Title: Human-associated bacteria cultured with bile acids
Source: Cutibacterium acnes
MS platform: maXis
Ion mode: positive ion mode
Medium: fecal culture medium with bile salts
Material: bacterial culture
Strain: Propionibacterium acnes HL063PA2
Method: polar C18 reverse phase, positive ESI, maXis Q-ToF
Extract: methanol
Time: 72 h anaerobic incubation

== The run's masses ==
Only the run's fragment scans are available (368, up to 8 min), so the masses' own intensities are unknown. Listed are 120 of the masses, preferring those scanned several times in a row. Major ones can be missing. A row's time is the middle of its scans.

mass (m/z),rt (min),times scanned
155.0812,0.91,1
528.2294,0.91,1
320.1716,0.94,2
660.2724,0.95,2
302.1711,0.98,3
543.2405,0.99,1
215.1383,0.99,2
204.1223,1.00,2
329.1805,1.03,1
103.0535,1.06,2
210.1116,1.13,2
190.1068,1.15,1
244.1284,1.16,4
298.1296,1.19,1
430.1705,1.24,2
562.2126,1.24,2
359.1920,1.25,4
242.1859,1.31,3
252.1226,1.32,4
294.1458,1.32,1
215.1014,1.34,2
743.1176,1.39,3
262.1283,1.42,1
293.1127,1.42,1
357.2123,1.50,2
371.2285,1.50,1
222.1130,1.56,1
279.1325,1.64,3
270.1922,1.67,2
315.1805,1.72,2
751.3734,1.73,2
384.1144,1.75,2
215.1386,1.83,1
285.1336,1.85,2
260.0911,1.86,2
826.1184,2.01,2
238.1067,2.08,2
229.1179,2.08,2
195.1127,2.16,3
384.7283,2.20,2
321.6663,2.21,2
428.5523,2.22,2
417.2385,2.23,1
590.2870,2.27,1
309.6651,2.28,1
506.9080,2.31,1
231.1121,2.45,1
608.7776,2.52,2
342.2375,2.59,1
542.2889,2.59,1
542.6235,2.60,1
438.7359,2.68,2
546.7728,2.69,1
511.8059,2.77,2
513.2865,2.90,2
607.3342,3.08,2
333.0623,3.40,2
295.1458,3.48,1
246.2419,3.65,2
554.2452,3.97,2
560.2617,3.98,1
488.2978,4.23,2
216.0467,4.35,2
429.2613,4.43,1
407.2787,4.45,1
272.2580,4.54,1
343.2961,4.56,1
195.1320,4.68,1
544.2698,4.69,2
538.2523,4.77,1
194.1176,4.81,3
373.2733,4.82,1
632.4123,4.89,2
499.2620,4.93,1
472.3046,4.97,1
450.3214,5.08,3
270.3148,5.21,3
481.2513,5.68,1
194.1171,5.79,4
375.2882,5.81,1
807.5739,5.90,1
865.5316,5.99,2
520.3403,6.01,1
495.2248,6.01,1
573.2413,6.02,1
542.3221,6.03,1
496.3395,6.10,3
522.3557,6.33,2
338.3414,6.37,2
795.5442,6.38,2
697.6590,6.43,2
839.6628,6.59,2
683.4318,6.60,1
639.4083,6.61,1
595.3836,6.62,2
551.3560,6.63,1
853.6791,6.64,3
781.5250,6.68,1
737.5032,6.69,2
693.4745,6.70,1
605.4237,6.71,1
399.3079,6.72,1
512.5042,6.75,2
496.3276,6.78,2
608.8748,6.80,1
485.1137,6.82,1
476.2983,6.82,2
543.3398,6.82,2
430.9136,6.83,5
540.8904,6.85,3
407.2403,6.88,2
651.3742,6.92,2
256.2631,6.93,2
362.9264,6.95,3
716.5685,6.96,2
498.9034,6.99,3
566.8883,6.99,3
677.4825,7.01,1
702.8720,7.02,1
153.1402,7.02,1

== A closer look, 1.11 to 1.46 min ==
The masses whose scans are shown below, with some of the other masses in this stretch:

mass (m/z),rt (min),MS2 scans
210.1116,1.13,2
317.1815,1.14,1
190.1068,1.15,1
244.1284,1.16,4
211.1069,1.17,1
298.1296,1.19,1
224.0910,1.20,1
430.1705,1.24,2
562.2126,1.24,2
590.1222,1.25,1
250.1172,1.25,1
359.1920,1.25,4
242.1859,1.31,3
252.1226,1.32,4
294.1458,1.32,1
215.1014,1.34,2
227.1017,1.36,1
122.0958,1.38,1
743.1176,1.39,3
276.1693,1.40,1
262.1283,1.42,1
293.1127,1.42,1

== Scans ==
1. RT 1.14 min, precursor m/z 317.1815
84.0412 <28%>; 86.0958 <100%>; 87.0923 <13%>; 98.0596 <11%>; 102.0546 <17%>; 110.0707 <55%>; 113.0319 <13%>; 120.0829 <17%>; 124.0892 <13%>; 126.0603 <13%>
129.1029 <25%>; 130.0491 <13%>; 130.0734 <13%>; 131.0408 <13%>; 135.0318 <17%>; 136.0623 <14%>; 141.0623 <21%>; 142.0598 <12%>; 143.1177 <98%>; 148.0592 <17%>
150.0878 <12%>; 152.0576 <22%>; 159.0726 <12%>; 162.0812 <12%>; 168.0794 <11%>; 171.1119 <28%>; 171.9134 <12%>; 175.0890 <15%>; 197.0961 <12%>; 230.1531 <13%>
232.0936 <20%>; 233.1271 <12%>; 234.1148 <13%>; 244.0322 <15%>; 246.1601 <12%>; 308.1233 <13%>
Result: Ion C13H25N4O5+, likely [M+H]+ of C13H24N4O5; structure open. This scan alone may not settle the call.
Peak assignments:
- 86.0958: C5H12N+
- 98.0596: C5H8NO+
- 102.0546: C4H8NO2+
- 110.0707: C5H8N3+
- 130.0491: C5H8NO3+
- 136.0623: C7H8N2O+•
- 142.0598: C5H8N3O2+
- 143.1177: C7H15N2O+
- 148.0592: C5H10NO4+
- 152.0576: C7H8N2O2+•
- 168.0794: C12H10N+
- 171.1119: C8H15N2O2+
Structure candidates for C13H24N4O5 [M+H]+, most likely first:
- Gly-Leu-Gln, CC(C)CC(NC(=O)CN)C(=O)NC(CCC(N)=O)C(=O)O (15%)
- Gly-Ile-Gln, CCC(C)C(NC(=O)CN)C(=O)NC(CCC(N)=O)C(=O)O (11%)
- not listed (74%)

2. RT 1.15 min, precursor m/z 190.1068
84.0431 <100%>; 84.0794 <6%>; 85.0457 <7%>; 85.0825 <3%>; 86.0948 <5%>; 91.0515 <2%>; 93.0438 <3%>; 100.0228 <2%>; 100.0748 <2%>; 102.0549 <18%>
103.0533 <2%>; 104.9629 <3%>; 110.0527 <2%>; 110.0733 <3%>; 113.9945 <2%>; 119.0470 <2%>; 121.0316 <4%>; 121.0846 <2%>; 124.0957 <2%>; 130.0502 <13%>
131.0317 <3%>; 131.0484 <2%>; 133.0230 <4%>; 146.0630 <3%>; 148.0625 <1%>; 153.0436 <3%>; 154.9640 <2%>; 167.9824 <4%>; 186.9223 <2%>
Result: The ion is C8H16NO4+. Class: Carboxylic acids and derivatives. This scan alone may not settle the call.
Peak assignments:
- 84.0431: C4H6NO+
- 84.0794: C5H10N+
- 102.0549: C4H8NO2+ (loss of C4H8O2)

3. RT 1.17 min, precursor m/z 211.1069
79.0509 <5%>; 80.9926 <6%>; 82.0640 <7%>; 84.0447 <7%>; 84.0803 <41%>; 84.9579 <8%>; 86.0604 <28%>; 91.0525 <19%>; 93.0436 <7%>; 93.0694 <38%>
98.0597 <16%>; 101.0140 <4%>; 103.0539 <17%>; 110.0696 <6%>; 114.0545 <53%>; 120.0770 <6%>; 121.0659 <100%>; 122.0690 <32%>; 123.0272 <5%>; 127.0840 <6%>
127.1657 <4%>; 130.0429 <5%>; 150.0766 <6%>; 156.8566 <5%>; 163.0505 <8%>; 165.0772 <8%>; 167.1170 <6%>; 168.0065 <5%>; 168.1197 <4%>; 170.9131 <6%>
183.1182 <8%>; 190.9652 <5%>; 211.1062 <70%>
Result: Ion C10H15N2O3+, likely [M+H]+ of C10H14N2O3; structure open. This scan alone may not settle the call.
Peak assignments:
- 82.0640: C5H8N+
- 84.0447: C4H6NO+
- 84.0803: C5H10N+
- 86.0604: C4H8NO+
- 93.0436: C5H5N2+
- 93.0694: C7H9+
- 98.0597: C5H8NO+
- 103.0539: C8H7+
- 114.0545: C5H8NO2+ (loss of C5H7NO)
- 167.1170: C9H15N2O+ (loss of CO2)
- 211.1062: C10H15N2O3+ (precursor)

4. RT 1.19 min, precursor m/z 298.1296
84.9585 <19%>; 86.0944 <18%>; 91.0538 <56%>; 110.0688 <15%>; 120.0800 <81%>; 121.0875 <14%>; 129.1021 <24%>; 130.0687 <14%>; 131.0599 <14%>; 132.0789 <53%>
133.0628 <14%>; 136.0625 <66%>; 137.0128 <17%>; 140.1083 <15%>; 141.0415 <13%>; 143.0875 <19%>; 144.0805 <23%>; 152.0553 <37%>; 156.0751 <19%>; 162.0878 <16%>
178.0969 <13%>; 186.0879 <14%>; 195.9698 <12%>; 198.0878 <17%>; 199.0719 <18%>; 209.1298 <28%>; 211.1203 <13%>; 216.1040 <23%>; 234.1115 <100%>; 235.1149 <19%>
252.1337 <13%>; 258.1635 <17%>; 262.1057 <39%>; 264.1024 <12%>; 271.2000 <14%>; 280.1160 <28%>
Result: Ion formula probably C14H20NO6+. This scan alone may not settle the call.

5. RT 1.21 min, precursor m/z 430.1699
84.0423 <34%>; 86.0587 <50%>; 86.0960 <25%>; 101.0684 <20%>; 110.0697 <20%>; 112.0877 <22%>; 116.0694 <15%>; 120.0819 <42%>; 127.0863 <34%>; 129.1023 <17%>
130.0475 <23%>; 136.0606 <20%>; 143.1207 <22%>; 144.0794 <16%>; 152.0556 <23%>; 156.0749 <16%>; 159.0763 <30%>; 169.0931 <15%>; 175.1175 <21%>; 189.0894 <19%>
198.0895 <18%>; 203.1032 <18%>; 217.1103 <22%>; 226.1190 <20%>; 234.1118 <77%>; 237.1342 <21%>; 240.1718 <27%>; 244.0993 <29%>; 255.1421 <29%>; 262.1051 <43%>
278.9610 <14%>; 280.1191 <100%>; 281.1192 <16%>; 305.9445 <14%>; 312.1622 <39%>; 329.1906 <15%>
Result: The ion is C19H28NO10+. This scan alone may not settle the call.

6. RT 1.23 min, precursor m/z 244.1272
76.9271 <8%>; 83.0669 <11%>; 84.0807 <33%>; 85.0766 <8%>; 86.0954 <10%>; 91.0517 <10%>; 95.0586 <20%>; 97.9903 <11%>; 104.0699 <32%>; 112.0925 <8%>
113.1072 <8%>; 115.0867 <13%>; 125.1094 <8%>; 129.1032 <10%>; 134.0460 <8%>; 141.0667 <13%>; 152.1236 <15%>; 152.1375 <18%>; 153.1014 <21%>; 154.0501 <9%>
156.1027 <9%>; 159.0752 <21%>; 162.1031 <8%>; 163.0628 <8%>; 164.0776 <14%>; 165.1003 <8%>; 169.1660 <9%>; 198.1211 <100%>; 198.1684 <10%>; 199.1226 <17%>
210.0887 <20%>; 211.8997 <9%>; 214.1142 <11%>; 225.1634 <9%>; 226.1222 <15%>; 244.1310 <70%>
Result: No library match. No confident formula. Losses from the precursor: CH2O2 to 198.1211. Low-mass fragments fit 159.0752 C6H11N2O3+, 153.1014 C8H13N2O+, 113.1072 C6H13N2+, 104.0699 C4H10NO2+, 86.0954 C5H12N+, 84.0807 C5H10N+.

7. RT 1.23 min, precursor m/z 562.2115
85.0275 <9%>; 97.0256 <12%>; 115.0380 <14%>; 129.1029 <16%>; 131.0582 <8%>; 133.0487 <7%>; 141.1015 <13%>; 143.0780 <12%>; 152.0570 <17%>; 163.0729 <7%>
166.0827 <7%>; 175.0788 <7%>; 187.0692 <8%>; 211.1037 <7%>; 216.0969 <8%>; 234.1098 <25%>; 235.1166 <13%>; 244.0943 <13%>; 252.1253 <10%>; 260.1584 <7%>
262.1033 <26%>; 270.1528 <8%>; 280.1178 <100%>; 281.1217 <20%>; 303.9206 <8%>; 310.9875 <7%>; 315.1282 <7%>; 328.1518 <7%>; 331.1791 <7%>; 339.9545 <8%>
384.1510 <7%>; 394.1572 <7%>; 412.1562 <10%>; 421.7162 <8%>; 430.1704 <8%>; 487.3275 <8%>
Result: Ion formula probably C24H36NO14+. This scan alone may not settle the call.

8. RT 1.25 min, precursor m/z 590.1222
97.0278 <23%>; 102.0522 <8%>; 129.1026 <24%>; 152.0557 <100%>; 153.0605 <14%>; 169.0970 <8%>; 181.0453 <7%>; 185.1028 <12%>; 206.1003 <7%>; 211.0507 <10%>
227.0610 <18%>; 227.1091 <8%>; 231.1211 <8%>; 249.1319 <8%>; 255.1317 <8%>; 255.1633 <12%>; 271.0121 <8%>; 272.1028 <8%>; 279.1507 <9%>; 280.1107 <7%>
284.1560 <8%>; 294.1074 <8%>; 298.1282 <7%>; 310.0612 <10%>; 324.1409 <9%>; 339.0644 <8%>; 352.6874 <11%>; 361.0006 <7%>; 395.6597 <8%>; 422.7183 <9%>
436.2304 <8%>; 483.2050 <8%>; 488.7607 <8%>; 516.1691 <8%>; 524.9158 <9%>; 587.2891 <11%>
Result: Ion C19H25N7O13P+, likely [M+H]+ of C19H24N7O13P; structure open. This scan alone may not settle the call.
Peak assignments:
- 97.0278: C5H5O2+
- 152.0557: C5H6N5O+
- 185.1028: C7H13N4O2+
- 206.1003: C8H16NO5+
- 211.0507: C10H12O3P+
- 249.1319: C11H21O6+
- 272.1028: C12H19NO4P+
- 298.1282: C15H16N5O2+
Structure candidates for C19H24N7O13P [M+H]+, most likely first:
- Nc1nc2c(ncn2C2OC(CO)C(OP(=O)(O)OCC3OC(n4ccc(=O)[nH]c4=O)C(O)C3O)C2O)c(=O)[nH]1 (10%)
- N=c1nc(O)c2ncn(C3OC(COP(=O)(O)OC4C(O)C(CO)OC4n4ccc(O)nc4=O)C(O)C3O)c2[nH]1 (9%)
- Nc1nc2c(ncn2C2OC(COP(=O)(O)OC3C(CO)OC(n4ccc(=O)[nH]c4=O)C3O)C(O)C2O)c(=O)[nH]1 (7%)
- Nc1nc2c(ncn2C2OC(CO)C(O)C2OP(=O)(O)OC2C(O)C(CO)OC2n2ccc(=O)[nH]c2=O)c(=O)[nH]1 (6%)
- Nc1nc2c(ncn2C2OC(COP(=O)(O)OCC3OC(n4ccc(=O)[nH]c4=O)C(O)C3O)C(O)C2O)c(=O)[nH]1 (5%)
- not listed (63%)

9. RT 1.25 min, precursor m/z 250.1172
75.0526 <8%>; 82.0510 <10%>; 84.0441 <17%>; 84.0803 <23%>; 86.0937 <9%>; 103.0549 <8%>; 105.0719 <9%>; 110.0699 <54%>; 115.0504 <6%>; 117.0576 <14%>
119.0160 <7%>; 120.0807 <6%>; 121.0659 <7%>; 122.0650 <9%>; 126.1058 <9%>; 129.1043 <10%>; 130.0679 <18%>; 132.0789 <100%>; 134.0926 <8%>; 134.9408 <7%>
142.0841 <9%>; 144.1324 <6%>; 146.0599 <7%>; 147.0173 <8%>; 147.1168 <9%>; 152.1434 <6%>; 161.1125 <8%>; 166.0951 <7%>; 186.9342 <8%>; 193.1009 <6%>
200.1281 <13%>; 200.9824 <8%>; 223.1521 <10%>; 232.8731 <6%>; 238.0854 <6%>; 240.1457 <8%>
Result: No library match. No confident formula. Low-mass fragments fit 120.0807 C8H10N+, 84.0803 C5H10N+, 84.0441 C4H6NO+.

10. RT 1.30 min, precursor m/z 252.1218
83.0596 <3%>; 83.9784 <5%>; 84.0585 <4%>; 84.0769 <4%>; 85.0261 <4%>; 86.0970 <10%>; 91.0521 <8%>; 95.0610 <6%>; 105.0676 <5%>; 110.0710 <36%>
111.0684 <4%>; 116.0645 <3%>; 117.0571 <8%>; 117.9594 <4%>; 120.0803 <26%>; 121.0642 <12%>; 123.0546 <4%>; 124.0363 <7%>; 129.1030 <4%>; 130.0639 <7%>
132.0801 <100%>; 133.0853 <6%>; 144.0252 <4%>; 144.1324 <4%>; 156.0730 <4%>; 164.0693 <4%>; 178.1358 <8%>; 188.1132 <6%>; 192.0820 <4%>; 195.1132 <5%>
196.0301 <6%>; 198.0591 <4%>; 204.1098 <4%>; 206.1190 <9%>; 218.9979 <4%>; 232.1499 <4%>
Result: The ion is C13H18NO4+. This scan alone may not settle the call.
Peak assignments:
- 120.0803: C8H10N+
- 121.0642: C8H9O+
- 130.0639: C9H8N+
- 132.0801: C9H10N+
- 164.0693: C9H10NO2+ (loss of C4H8O2)

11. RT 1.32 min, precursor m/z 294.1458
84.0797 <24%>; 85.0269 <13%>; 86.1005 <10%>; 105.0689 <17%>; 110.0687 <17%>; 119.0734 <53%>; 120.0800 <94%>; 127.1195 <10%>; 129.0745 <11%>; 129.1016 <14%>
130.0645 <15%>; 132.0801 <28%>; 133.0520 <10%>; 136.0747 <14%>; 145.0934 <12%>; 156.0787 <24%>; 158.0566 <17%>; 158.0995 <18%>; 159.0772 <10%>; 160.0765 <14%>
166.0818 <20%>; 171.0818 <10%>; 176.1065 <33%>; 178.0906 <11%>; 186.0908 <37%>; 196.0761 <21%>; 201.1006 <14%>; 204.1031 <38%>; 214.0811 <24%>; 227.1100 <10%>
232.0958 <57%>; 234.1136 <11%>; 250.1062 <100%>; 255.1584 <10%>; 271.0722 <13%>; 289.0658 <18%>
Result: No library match. No confident formula. Low-mass fragments fit 136.0747 C8H10NO+, 132.0801 C9H10N+, 130.0645 C9H8N+, 129.1016 C6H13N2O+, 120.0800 C8H10N+, 105.0689 C8H9+.

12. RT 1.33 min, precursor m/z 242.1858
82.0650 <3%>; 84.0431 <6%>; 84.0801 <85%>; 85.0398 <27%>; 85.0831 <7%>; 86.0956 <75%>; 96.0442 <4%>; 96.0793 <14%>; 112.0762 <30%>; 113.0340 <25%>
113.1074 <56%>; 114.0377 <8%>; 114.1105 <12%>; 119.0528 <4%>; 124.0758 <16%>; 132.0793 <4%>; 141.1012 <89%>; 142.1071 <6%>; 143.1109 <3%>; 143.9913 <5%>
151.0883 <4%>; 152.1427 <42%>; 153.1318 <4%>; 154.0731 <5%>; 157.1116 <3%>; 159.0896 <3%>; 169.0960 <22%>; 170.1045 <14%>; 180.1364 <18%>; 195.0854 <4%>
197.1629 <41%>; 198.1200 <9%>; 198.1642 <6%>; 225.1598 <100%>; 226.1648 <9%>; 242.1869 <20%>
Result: Ion C12H24N3O2+, likely [M+H]+ of C12H23N3O2; structure open.
Peak assignments:
- 84.0431: C4H6NO+
- 84.0801: C5H10N+
- 85.0398: C3H5N2O+
- 86.0956: C5H12N+
- 96.0442: C5H6NO+
- 96.0793: C6H10N+
- 113.0340: C4H5N2O2+
- 113.1074: C6H13N2+
- 124.0758: C7H10NO+
- 132.0793: C9H10N+
- 141.1012: C7H13N2O+
- 152.1427: C10H18N+ (loss of C2H6N2O2)
- 169.0960: C8H13N2O2+ (loss of C4H11N)
- 180.1364: C11H18NO+ (loss of CH6N2O)
- 197.1629: C11H21N2O+ (loss of CH3NO)
- 242.1869: C12H24N3O2+ (precursor)
Structure candidates for C12H23N3O2 [M+H]+, most likely first:
- 3-(4-aminobutyl)-6-(2-methylpropyl)piperazine-2,5-dione, CC(C)CC1NC(=O)C(CCCCN)NC1=O (40%)
- 3-(4-aminobutyl)-6-[(2S)-butan-2-yl]piperazine-2,5-dione, CCC(C)C1NC(=O)C(CCCCN)NC1=O (in silico) (10%)
- not listed (50%)

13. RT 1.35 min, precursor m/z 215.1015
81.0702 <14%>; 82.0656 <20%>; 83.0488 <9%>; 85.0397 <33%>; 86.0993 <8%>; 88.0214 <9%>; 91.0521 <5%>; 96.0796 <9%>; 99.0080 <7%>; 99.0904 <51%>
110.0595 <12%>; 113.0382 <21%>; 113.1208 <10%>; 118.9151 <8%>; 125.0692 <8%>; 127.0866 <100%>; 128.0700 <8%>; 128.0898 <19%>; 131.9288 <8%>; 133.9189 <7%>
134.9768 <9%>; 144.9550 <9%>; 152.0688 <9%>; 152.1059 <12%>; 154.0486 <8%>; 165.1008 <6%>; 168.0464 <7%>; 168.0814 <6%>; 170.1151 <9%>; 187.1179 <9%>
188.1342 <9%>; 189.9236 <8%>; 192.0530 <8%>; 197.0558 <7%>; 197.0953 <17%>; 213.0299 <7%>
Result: The ion is C9H15N2O4+. This scan alone may not settle the call.
Peak assignments:
- 81.0702: C6H9+
- 82.0656: C5H8N+
- 83.0488: C5H7O+
- 85.0397: C3H5N2O+
- 96.0796: C6H10N+
- 99.0080: C4H3O3+
- 99.0904: C5H11N2+
- 110.0595: C6H8NO+
- 127.0866: C6H11N2O+ (loss of C3H4O3)
- 128.0700: C6H10NO2+ (loss of C3H5NO2)
- 152.0688: C8H10NO2+ (loss of CH5NO2)
- 154.0486: C7H8NO3+ (loss of C2H7NO)

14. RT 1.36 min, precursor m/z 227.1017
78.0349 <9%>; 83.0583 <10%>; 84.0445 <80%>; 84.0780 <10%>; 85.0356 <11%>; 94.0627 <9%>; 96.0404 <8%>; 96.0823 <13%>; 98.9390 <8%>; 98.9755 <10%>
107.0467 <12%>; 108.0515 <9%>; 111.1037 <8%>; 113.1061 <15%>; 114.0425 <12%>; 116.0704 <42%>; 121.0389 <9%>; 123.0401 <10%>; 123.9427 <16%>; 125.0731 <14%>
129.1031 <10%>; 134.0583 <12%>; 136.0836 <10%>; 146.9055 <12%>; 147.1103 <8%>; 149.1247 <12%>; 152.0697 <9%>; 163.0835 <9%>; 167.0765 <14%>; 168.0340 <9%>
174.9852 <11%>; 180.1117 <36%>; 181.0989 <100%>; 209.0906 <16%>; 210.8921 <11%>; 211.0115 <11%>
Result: The ion is C10H15N2O4+. This scan alone may not settle the call.

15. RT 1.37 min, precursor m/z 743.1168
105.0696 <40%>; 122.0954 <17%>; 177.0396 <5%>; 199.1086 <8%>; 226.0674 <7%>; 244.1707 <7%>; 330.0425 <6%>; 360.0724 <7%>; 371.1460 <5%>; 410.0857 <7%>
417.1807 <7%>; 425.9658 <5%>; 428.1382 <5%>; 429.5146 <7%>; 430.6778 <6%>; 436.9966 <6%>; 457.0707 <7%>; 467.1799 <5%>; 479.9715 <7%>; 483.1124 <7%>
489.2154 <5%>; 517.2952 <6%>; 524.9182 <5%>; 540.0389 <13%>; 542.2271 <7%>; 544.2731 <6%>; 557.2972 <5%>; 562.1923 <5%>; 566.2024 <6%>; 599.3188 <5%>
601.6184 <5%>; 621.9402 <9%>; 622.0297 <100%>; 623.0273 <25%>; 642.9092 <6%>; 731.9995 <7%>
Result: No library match. No confident formula. Low-mass fragments fit 122.0954 C8H12N+, 105.0696 C8H9+.

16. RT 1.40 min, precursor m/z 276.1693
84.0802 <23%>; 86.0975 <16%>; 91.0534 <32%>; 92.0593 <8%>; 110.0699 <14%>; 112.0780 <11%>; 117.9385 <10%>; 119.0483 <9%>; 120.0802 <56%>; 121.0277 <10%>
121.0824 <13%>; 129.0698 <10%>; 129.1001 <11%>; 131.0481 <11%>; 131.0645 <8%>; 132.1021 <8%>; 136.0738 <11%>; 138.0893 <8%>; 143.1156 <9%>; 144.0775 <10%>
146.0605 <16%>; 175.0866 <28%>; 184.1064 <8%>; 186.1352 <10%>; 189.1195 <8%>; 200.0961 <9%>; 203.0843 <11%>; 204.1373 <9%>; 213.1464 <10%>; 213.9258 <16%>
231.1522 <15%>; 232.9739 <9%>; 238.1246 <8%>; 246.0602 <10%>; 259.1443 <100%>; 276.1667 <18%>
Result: Ion formula probably C15H22N3O2+. This scan alone may not settle the call.

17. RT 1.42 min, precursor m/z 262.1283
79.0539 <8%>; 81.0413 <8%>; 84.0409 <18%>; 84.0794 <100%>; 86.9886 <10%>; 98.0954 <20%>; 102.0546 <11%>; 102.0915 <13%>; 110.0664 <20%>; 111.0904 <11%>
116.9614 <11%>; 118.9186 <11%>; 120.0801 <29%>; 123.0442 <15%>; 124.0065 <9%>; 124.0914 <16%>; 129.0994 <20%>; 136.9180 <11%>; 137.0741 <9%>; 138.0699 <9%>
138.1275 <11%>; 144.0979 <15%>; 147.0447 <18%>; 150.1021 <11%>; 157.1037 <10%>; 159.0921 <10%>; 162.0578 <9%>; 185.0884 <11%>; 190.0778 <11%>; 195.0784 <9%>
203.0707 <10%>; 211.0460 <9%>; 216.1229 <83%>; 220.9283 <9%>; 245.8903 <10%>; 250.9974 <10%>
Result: Ion C11H20NO6+, likely [M+H]+ of C11H19NO6; structure open.

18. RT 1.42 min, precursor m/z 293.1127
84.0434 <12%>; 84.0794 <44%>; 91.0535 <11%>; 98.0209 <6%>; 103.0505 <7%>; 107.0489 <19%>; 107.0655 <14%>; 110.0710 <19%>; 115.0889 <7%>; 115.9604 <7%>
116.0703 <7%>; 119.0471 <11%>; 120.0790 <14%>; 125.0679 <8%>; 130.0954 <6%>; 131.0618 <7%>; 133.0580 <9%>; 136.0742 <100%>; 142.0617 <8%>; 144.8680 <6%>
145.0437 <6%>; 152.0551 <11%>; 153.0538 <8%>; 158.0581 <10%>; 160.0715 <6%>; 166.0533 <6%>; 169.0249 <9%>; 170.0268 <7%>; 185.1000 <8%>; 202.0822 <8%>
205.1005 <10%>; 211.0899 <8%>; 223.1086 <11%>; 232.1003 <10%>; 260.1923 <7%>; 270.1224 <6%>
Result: Ion formula probably C14H17N2O5+.
Peak assignments:
- 84.0434: C4H6NO+
- 84.0794: C5H10N+
- 91.0535: C7H7+
- 103.0505: C3H7N2O2+
- 107.0489: C7H7O+
- 116.0703: C5H10NO2+
- 136.0742: C8H10NO+
- 152.0551: C4H10NO5+
- 153.0538: C8H9O3+
- 158.0581: C10H8NO+
Structure candidates for C14H18N2O6 [M+H-H2O]+, most likely first:
- tyrosylglutamic acid, NC(Cc1ccc(O)cc1)C(=O)NC(CCC(=O)O)C(=O)O (16%)
- not listed (84%)

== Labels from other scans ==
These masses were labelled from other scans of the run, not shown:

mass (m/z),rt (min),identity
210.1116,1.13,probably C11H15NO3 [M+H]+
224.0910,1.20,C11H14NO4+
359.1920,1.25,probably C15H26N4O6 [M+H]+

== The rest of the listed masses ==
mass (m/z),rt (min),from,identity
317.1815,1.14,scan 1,probably C13H24N4O5 [M+H]+
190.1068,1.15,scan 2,probably C8H16NO4+
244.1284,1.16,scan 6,not assigned
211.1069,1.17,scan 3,probably C10H14N2O3 [M+H]+
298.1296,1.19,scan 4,tentatively C14H20NO6+
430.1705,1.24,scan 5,probably C19H28NO10+
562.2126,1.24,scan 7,tentatively C24H36NO14+
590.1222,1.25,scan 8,probably C19H24N7O13P [M+H]+
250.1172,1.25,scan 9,not assigned
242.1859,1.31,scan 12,probably C12H23N3O2 [M+H]+
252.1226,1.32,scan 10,probably C13H18NO4+
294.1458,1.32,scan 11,not assigned
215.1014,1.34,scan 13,probably C9H15N2O4+
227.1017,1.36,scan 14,probably C10H15N2O4+
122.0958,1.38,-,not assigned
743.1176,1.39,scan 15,not assigned
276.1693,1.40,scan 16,tentatively C15H22N3O2+
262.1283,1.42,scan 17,probably C11H19NO6 [M+H]+
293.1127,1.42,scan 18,tentatively C14H17N2O5+